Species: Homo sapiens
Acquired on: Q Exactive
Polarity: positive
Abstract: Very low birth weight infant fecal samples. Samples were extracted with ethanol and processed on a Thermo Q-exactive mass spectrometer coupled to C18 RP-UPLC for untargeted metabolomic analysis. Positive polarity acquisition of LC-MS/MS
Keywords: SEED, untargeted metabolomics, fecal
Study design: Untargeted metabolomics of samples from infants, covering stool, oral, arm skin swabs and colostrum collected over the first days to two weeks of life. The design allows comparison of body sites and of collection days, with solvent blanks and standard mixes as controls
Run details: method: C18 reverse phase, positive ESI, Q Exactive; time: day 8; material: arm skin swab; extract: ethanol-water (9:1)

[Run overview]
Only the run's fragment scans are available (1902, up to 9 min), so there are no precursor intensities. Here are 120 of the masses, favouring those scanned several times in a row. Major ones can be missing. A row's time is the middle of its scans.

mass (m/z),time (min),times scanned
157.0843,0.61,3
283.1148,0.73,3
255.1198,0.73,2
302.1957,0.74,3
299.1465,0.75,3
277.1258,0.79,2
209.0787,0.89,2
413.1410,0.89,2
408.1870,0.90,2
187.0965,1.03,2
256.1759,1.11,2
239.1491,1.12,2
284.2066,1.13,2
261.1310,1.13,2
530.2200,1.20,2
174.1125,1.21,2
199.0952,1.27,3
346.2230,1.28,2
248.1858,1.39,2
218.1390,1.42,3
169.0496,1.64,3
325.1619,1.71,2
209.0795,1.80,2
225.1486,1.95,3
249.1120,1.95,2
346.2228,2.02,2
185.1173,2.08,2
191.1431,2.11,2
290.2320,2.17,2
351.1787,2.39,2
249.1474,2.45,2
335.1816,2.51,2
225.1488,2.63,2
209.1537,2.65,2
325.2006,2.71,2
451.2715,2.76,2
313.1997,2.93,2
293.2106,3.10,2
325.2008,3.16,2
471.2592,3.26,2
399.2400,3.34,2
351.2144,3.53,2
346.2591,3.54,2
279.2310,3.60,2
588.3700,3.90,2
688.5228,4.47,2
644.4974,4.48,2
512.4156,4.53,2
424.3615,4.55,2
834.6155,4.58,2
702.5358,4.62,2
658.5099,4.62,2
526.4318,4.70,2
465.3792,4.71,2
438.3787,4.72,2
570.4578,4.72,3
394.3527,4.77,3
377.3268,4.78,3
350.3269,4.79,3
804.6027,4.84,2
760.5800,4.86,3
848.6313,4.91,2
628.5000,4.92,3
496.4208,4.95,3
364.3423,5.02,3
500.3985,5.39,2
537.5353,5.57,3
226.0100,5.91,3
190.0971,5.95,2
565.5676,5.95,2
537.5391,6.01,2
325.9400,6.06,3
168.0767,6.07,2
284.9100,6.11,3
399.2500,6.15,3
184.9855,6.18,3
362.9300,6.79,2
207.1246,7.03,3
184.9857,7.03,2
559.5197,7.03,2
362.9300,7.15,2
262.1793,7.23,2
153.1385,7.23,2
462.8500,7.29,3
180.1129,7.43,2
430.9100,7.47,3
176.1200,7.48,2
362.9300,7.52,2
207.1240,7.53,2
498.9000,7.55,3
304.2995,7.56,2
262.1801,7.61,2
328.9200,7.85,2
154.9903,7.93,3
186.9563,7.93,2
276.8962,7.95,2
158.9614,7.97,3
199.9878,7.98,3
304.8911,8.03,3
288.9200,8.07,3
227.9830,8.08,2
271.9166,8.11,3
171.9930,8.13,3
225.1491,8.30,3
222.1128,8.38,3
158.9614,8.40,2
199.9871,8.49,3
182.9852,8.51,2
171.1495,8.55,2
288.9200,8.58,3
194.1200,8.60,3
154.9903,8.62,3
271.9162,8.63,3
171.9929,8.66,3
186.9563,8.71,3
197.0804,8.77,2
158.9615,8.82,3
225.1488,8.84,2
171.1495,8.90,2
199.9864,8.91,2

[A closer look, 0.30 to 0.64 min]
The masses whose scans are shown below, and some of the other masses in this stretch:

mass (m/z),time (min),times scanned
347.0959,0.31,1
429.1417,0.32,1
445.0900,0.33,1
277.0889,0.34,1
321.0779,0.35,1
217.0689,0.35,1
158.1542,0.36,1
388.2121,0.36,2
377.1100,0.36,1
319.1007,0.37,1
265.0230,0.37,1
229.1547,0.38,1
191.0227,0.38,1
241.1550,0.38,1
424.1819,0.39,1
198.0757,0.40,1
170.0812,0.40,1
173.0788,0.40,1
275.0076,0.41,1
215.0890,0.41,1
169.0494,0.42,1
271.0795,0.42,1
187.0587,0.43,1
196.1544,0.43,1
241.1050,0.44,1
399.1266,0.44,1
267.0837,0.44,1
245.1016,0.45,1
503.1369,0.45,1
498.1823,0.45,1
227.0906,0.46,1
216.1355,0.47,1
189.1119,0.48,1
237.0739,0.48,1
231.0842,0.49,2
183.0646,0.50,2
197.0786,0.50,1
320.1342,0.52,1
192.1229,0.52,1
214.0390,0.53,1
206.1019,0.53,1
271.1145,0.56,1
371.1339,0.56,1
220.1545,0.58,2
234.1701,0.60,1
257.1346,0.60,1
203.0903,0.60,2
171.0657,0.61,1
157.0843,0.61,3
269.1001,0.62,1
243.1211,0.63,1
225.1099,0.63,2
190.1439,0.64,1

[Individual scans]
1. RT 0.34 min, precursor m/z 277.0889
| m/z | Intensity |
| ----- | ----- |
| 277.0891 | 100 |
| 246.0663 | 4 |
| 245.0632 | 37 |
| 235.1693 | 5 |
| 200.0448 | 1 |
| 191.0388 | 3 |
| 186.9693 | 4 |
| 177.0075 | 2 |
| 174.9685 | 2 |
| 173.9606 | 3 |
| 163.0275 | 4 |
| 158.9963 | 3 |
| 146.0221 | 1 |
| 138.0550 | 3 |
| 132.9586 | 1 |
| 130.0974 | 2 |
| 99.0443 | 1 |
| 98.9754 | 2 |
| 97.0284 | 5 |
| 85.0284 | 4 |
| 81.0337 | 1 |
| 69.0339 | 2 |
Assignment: Reads as metal adduct ion. Confidence 0.61.

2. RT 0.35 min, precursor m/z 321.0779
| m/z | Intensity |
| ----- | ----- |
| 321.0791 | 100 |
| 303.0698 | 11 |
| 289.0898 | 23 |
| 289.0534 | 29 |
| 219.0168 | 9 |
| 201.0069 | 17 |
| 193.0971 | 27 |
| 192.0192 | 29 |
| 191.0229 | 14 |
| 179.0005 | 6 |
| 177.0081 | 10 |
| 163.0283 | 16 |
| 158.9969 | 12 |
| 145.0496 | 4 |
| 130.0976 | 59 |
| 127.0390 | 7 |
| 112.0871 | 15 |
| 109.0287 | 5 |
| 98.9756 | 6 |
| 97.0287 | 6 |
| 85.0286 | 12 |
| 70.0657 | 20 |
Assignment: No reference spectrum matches. No formula scored well. Low-mass fragments fit 109.0287 C6H5O2+, 97.0287 C5H5O2+, 85.0286 C4H5O2+, 70.0657 C4H8N+. Commonly read as 70.0657 (proline immonium), though other structures fit.

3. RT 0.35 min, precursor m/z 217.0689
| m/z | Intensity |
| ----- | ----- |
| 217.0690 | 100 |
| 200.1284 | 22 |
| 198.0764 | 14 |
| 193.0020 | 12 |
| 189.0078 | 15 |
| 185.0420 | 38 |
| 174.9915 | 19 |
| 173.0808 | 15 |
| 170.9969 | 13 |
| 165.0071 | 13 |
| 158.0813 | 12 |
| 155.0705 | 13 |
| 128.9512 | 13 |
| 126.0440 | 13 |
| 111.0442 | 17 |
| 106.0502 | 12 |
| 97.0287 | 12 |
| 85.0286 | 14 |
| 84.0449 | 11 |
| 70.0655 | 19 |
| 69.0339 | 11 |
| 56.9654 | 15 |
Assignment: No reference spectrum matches. No formula scored well. Mass differences fit CH4O to 185.0420. Low-mass fragments fit 155.0705 C8H11O3+, 111.0442 C6H7O2+, 106.0502 C3H8NO3+, 85.0286 C4H5O2+, 84.0449 C4H6NO+, 70.0655 C4H8N+. Commonly read as 84.0449 (glutamate or glutamine fragment), 70.0655 (proline immonium), though other structures fit.

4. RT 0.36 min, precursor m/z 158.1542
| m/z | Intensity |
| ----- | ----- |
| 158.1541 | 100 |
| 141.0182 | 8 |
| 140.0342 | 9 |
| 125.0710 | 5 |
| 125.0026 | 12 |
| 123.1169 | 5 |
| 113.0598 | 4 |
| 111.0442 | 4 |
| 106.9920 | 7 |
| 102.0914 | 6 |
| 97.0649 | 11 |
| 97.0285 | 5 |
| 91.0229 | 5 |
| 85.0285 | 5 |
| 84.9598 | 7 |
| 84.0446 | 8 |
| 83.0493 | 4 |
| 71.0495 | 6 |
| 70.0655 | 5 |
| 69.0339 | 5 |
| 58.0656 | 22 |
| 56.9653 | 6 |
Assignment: Ion C9H20NO+, likely [M+H]+ of C9H19NO; structure open.

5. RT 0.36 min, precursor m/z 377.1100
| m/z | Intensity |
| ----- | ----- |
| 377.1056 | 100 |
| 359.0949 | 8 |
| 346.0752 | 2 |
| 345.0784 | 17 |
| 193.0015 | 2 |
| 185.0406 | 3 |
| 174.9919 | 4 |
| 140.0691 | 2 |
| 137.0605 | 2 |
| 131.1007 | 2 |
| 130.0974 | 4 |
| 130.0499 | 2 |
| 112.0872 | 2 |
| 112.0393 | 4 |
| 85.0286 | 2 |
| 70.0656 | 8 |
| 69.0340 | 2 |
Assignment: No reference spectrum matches. No formula scored well. Low-mass fragments fit 137.0605 C8H9O2+, 130.0974 C5H12N3O+, 130.0499 C5H8NO3+, 112.0393 C5H6NO2+, 85.0286 C4H5O2+, 70.0656 C4H8N+, 69.0340 C4H5O+. Commonly read as 70.0656 (proline immonium), though other structures fit.

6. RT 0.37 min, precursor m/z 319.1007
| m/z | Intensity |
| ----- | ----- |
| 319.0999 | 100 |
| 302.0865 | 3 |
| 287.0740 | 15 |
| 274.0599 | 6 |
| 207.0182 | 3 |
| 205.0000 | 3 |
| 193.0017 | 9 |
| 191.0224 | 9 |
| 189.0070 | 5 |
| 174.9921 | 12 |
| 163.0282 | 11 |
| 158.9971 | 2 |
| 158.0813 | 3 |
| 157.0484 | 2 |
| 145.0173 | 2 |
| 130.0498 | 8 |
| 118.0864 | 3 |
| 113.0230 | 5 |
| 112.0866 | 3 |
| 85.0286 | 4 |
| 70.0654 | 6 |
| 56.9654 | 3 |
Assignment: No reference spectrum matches. No formula scored well. Mass differences fit CH4O to 287.0740, C6H10O5 to 157.0484. Low-mass fragments fit 158.0813 C7H12NO3+, 130.0498 C5H8NO3+, 118.0864 C5H12NO2+, 113.0230 C5H5O3+, 112.0866 C5H10N3+, 85.0286 C4H5O2+, 70.0654 C4H8N+. Commonly read as 70.0654 (proline immonium), though other structures fit.

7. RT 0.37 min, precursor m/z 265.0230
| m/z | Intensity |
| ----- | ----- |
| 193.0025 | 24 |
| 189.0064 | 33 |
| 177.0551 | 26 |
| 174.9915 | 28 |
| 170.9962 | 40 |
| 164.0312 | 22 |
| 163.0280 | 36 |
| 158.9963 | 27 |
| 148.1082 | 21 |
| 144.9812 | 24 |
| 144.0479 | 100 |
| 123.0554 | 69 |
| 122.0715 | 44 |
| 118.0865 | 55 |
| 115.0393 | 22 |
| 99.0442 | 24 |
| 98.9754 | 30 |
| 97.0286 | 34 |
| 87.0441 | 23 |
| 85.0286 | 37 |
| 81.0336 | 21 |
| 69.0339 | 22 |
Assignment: Likely calcium adduct ion: CaC7H13O8+. This scan alone may not settle the call. Confidence 0.95.

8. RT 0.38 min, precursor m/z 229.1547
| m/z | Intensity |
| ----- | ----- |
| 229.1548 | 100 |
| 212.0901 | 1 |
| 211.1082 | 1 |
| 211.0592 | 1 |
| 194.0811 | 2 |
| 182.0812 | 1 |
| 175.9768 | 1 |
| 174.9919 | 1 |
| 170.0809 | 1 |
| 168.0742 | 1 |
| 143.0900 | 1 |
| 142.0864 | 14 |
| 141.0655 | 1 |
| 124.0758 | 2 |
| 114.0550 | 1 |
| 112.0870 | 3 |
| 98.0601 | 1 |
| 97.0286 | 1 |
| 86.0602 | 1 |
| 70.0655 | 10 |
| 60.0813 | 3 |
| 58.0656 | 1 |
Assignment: Likely Tmap, CC(C(=O)N1CCCC1C(=O)[O-])[N+](C)(C)C (C11H21N2O3, [M]+). Confidence 0.77.
Peaks:
  229.1548 = precursor
  170.0809 = C8H12NO3+
  142.0864 = C7H12NO2+
  141.0655 = C6H9N2O2+
  124.0758 = C7H10NO+
  114.0550 = C5H8NO2+
  98.0601 = C5H8NO+
  97.0286 = C5H5O2+
  86.0602 = C4H8NO+
  70.0655 = C4H8N+ pyrrolinium (proline/pyrrolidine immonium)
  60.0813 = C3H10N+ protonated trimethylamine
  58.0656 = C3H8N+
Structure candidates for C11H20N2O3 [M]+, most likely first:
  Tmap, CC(C(=O)N1CCCC1C(=O)[O-])[N+](C)(C)C, p=0.77
  none of these, p=0.23

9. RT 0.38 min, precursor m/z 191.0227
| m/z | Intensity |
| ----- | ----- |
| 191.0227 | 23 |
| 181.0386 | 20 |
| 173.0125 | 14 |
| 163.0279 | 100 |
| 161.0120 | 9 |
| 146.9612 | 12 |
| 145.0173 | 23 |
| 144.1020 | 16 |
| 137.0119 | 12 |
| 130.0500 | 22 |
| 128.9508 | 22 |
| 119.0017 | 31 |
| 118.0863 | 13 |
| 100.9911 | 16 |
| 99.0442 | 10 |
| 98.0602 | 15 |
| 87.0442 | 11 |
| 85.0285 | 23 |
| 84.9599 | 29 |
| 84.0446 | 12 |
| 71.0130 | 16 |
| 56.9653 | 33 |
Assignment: Likely calcium adduct ion: CaC5H11O5+. Confidence 0.58.

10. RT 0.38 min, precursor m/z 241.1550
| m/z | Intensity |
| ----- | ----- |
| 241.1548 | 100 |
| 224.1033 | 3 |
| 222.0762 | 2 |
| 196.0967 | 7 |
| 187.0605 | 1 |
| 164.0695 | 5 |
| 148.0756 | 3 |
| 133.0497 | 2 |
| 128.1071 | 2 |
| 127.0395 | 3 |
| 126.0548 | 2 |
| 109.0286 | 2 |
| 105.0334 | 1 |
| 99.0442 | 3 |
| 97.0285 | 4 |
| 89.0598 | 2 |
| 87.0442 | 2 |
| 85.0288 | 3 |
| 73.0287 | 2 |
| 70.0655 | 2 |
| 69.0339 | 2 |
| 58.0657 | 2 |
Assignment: Best ion formula, uncertain: C12H21N2O3+. Confidence 0.78.
Peaks:
  241.1548 = precursor
  196.0967 = C10H14NO3+
  148.0756 = C9H10NO+
  128.1071 = C7H14NO+
  127.0395 = C6H7O3+
  126.0548 = C6H8NO2+
  109.0286 = C6H5O2+
  105.0334 = C7H5O+
  99.0442 = C5H7O2+
  97.0285 = C5H5O2+
  87.0442 = C4H7O2+
  85.0288 = C4H5O2+
  73.0287 = C3H5O2+
  70.0655 = C4H8N+
  69.0339 = C4H5O+
  58.0657 = C3H8N+

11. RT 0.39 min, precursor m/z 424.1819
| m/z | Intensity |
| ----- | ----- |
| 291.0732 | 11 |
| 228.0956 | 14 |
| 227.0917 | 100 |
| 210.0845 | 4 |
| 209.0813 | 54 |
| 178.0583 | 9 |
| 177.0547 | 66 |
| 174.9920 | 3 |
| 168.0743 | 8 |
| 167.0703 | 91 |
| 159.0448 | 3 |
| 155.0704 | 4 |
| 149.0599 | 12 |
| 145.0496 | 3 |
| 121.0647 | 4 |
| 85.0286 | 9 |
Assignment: Ion C17H30NO11+, likely [M+NH4]+ of C17H26O11; structure open. Confidence 0.98.
Peaks:
  291.0732 = C14H13NO6+•
  227.0917 = C11H15O5+
  209.0813 = C11H13O4+
  177.0547 = C10H9O3+
  167.0703 = C9H11O3+
  149.0599 = C9H9O2+
  85.0286 = C4H5O2+
Structure candidates for C17H26O11 [M+NH4]+, most likely first:
  COc1cc(C(O)C(O)CO)cc(OC)c1OC1OC(CO)C(O)C(O)C1O, p=0.15
  COc1cc(C(O)C(CO)OC2OC(CO)C(O)C(O)C2O)cc(OC)c1O, p=0.13
  COc1cc(C(OC2OC(CO)C(O)C(O)C2O)C(O)CO)cc(OC)c1O, p=0.12
  COc1cc(C(O)C(O)COC2OC(CO)C(O)C(O)C2O)cc(OC)c1O, p=0.03
  none of these, p=0.57

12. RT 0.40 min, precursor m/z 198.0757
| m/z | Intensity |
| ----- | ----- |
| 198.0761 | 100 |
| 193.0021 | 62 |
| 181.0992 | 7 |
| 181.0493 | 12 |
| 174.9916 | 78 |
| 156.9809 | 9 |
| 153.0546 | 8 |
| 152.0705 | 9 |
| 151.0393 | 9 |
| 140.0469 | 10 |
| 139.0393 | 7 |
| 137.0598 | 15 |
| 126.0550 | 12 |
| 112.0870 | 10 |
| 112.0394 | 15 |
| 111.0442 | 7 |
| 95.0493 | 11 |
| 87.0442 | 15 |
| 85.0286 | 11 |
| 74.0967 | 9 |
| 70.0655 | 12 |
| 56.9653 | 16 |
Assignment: Likely calcium adduct ion: CaC3H16N3O4+. Confidence 0.56.

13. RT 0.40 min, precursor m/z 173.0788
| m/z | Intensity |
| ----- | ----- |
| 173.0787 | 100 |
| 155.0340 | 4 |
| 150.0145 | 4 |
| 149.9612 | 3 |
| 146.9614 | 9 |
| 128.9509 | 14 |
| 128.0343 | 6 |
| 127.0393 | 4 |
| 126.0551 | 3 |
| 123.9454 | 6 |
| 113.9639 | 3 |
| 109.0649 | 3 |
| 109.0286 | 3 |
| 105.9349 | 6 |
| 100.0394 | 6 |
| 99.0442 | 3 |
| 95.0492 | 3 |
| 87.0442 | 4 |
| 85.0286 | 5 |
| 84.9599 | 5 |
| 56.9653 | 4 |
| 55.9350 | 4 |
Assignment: Best ion formula, uncertain: C6H14NaO4+. This scan alone may not settle the call.

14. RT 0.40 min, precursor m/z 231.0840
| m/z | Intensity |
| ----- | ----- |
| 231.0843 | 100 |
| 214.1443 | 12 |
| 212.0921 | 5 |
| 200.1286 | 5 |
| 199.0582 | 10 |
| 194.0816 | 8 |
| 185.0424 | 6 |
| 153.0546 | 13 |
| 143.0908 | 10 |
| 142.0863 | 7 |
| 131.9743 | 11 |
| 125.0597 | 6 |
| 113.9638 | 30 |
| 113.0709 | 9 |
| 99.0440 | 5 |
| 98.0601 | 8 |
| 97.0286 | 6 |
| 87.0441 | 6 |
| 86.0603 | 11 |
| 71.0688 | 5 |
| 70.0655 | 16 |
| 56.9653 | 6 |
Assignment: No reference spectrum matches. No formula scored well. Mass differences fit CH4O to 199.0582, C2H6O to 185.0424. Low-mass fragments fit 113.0709 C5H9N2O+, 98.0601 C5H8NO+, 87.0441 C4H7O2+, 86.0603 C4H8NO+, 70.0655 C4H8N+. Commonly read as 70.0655 (proline immonium), though other structures fit.

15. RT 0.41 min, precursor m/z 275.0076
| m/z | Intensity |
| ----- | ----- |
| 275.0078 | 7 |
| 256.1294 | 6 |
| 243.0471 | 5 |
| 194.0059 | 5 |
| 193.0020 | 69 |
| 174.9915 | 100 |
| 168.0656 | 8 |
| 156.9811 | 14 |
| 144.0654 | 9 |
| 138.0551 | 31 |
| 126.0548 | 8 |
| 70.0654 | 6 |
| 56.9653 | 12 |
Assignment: Reads as metal adduct ion. Confidence 0.89.

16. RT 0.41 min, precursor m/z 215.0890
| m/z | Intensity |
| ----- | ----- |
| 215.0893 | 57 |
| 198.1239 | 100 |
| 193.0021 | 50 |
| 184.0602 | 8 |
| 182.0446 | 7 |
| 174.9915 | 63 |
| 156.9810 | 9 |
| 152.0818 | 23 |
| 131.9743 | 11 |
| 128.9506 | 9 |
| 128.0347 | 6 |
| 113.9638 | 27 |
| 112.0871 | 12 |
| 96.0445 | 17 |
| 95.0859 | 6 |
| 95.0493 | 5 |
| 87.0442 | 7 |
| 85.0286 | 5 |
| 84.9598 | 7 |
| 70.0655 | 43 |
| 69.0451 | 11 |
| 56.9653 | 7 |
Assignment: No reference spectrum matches. No formula scored well. Low-mass fragments fit 152.0818 C7H10N3O+, 87.0442 C4H7O2+, 70.0655 C4H8N+, 69.0451 C3H5N2+. Commonly read as 70.0655 (proline immonium), though other structures fit.

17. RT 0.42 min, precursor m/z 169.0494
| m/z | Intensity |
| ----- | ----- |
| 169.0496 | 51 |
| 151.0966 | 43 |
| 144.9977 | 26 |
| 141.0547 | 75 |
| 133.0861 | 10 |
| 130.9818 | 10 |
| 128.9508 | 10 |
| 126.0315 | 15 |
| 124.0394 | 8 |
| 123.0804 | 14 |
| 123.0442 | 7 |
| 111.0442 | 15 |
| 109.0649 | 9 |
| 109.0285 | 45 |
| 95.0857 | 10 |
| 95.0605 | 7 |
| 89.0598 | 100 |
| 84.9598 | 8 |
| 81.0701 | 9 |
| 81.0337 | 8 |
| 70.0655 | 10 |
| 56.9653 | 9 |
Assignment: Ion C8H9O4+, likely [M+H]+ of C8H8O4; structure open.

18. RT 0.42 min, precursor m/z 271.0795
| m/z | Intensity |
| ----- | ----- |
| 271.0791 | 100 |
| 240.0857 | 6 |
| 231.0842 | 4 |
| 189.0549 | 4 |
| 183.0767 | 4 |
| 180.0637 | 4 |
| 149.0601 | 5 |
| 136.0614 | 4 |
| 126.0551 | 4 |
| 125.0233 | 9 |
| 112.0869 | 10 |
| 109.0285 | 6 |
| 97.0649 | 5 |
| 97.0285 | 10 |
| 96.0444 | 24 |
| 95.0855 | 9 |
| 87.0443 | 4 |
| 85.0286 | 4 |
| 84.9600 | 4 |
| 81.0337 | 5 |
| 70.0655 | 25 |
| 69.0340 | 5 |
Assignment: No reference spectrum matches. No formula scored well. Low-mass fragments fit 126.0551 C6H8NO2+, 112.0869 C5H10N3+, 97.0285 C5H5O2+, 95.0855 C7H11+, 87.0443 C4H7O2+, 85.0286 C4H5O2+, 81.0337 C5H5O+, 70.0655 C4H8N+, 69.0340 C4H5O+. Commonly read as 70.0655 (proline immonium), though other structures fit.

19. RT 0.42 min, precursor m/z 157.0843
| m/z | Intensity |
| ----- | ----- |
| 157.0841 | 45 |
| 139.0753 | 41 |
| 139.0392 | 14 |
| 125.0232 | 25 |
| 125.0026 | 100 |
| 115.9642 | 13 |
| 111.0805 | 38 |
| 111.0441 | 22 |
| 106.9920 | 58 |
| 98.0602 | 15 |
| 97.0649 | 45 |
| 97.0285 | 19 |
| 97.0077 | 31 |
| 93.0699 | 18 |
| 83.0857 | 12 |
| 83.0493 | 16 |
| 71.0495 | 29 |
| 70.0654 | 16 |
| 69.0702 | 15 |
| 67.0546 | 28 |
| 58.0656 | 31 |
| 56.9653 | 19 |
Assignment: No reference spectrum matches. No formula scored well. Low-mass fragments fit 98.0602 C5H8NO+, 93.0699 C7H9+, 83.0857 C6H11+, 83.0493 C5H7O+, 71.0495 C4H7O+, 69.0702 C5H9+, 67.0546 C5H7+.

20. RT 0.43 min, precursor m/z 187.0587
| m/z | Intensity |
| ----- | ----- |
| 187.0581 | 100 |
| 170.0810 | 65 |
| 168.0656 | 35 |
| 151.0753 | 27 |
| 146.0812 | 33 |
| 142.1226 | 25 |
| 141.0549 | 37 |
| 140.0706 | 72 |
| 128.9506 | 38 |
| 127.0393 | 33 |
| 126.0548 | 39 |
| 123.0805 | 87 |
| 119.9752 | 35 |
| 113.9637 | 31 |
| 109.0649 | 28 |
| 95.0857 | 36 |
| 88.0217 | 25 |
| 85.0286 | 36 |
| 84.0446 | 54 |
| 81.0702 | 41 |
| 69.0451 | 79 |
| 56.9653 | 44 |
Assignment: Best ion formula, uncertain: C6H12NaO5+. The call may need more than this one scan. Some main peaks are unassigned, so the spectrum may be mixed.

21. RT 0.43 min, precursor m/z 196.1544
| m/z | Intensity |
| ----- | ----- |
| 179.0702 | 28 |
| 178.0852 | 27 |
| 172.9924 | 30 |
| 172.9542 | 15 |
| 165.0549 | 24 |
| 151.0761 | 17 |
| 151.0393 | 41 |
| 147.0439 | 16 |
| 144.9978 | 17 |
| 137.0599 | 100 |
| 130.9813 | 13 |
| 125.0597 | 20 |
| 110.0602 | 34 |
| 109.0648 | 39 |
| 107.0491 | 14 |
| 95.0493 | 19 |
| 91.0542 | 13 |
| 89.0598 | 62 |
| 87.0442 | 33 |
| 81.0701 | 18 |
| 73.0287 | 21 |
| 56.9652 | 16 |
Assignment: Ion formula C8H22NO4+; adduct and structure open. This scan alone may not settle the call. Some main peaks are unassigned, so the spectrum may be mixed.

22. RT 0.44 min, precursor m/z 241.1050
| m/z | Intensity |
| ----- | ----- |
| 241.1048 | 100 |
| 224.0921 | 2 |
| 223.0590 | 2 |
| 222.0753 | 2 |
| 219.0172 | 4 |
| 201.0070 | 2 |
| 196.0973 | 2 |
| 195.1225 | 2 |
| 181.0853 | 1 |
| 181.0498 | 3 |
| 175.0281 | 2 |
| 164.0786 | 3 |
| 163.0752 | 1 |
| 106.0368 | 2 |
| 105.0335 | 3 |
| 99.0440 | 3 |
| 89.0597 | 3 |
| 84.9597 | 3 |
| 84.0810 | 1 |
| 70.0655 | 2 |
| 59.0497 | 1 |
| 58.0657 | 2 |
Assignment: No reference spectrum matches. No formula scored well. Low-mass fragments fit 89.0597 C4H9O2+, 84.0810 C5H10N+, 70.0655 C4H8N+, 59.0497 C3H7O+, 58.0657 C3H8N+. Commonly read as 89.0597 (polyethylene glycol unit), 84.0810 (lysine or pipecolate immonium), 70.0655 (proline immonium), though other structures fit.

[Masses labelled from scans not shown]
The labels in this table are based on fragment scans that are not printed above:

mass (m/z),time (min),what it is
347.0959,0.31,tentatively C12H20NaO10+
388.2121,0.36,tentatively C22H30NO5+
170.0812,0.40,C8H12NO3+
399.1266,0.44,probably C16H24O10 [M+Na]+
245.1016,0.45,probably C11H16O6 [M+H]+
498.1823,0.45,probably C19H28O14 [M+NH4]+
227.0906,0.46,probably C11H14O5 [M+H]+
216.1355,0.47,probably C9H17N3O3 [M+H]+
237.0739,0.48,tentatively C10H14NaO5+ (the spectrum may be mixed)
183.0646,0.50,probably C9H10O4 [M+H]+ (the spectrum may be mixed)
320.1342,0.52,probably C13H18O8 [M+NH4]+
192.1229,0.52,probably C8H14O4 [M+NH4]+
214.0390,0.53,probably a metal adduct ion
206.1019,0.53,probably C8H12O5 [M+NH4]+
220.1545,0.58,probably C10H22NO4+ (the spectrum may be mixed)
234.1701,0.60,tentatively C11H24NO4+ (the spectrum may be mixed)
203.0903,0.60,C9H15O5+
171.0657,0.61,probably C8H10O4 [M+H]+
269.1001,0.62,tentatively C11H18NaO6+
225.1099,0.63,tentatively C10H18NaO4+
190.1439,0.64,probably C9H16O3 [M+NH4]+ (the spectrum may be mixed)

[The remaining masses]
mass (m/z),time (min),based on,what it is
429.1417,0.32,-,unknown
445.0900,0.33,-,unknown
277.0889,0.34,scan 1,probably a metal adduct ion
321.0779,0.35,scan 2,unknown
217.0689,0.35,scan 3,unknown
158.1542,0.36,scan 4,probably C9H19NO [M+H]+
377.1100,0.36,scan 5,unknown
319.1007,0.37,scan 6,unknown
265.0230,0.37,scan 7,probably a calcium adduct ion
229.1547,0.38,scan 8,"likely Tmap, C11H21N2O3 [M]+"
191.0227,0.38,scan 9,probably a calcium adduct ion
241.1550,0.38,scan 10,tentatively C12H21N2O3+
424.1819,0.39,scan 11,probably C17H26O11 [M+NH4]+
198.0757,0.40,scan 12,probably a calcium adduct ion
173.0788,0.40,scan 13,tentatively C6H14NaO4+
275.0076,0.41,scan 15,probably a metal adduct ion
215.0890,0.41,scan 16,unknown
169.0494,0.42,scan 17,probably C8H8O4 [M+H]+
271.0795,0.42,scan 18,unknown
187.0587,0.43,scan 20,tentatively C6H12NaO5+ (the spectrum may be mixed)
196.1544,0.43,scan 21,probably C8H22NO4+ (the spectrum may be mixed)
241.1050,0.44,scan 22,unknown
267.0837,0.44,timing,probably [M+Na]+ of the molecule that gives 245.1016 (C11H16O6)
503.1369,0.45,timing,probably [M+Na]+ of the molecule that gives 498.1823 (C19H28O14)
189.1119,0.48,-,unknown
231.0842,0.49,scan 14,unknown
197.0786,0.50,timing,probably [M+Na]+ of the molecule that gives 192.1229 (C8H14O4)
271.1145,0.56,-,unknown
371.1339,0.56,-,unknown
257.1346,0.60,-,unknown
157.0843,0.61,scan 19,unknown
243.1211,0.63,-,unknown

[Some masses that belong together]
- At 0.45 min, 2 masses probably come from one molecule, C11H16O6: 245.1016 [M+H]+ and 267.0837 [M+Na]+.
- At 0.45 min, 2 masses probably come from one molecule, C19H28O14: 498.1823 [M+NH4]+ and 503.1369 [M+Na]+.
- At 0.52 min, 2 masses probably come from one molecule, C8H14O4: 192.1229 [M+NH4]+ and 197.0786 [M+Na]+.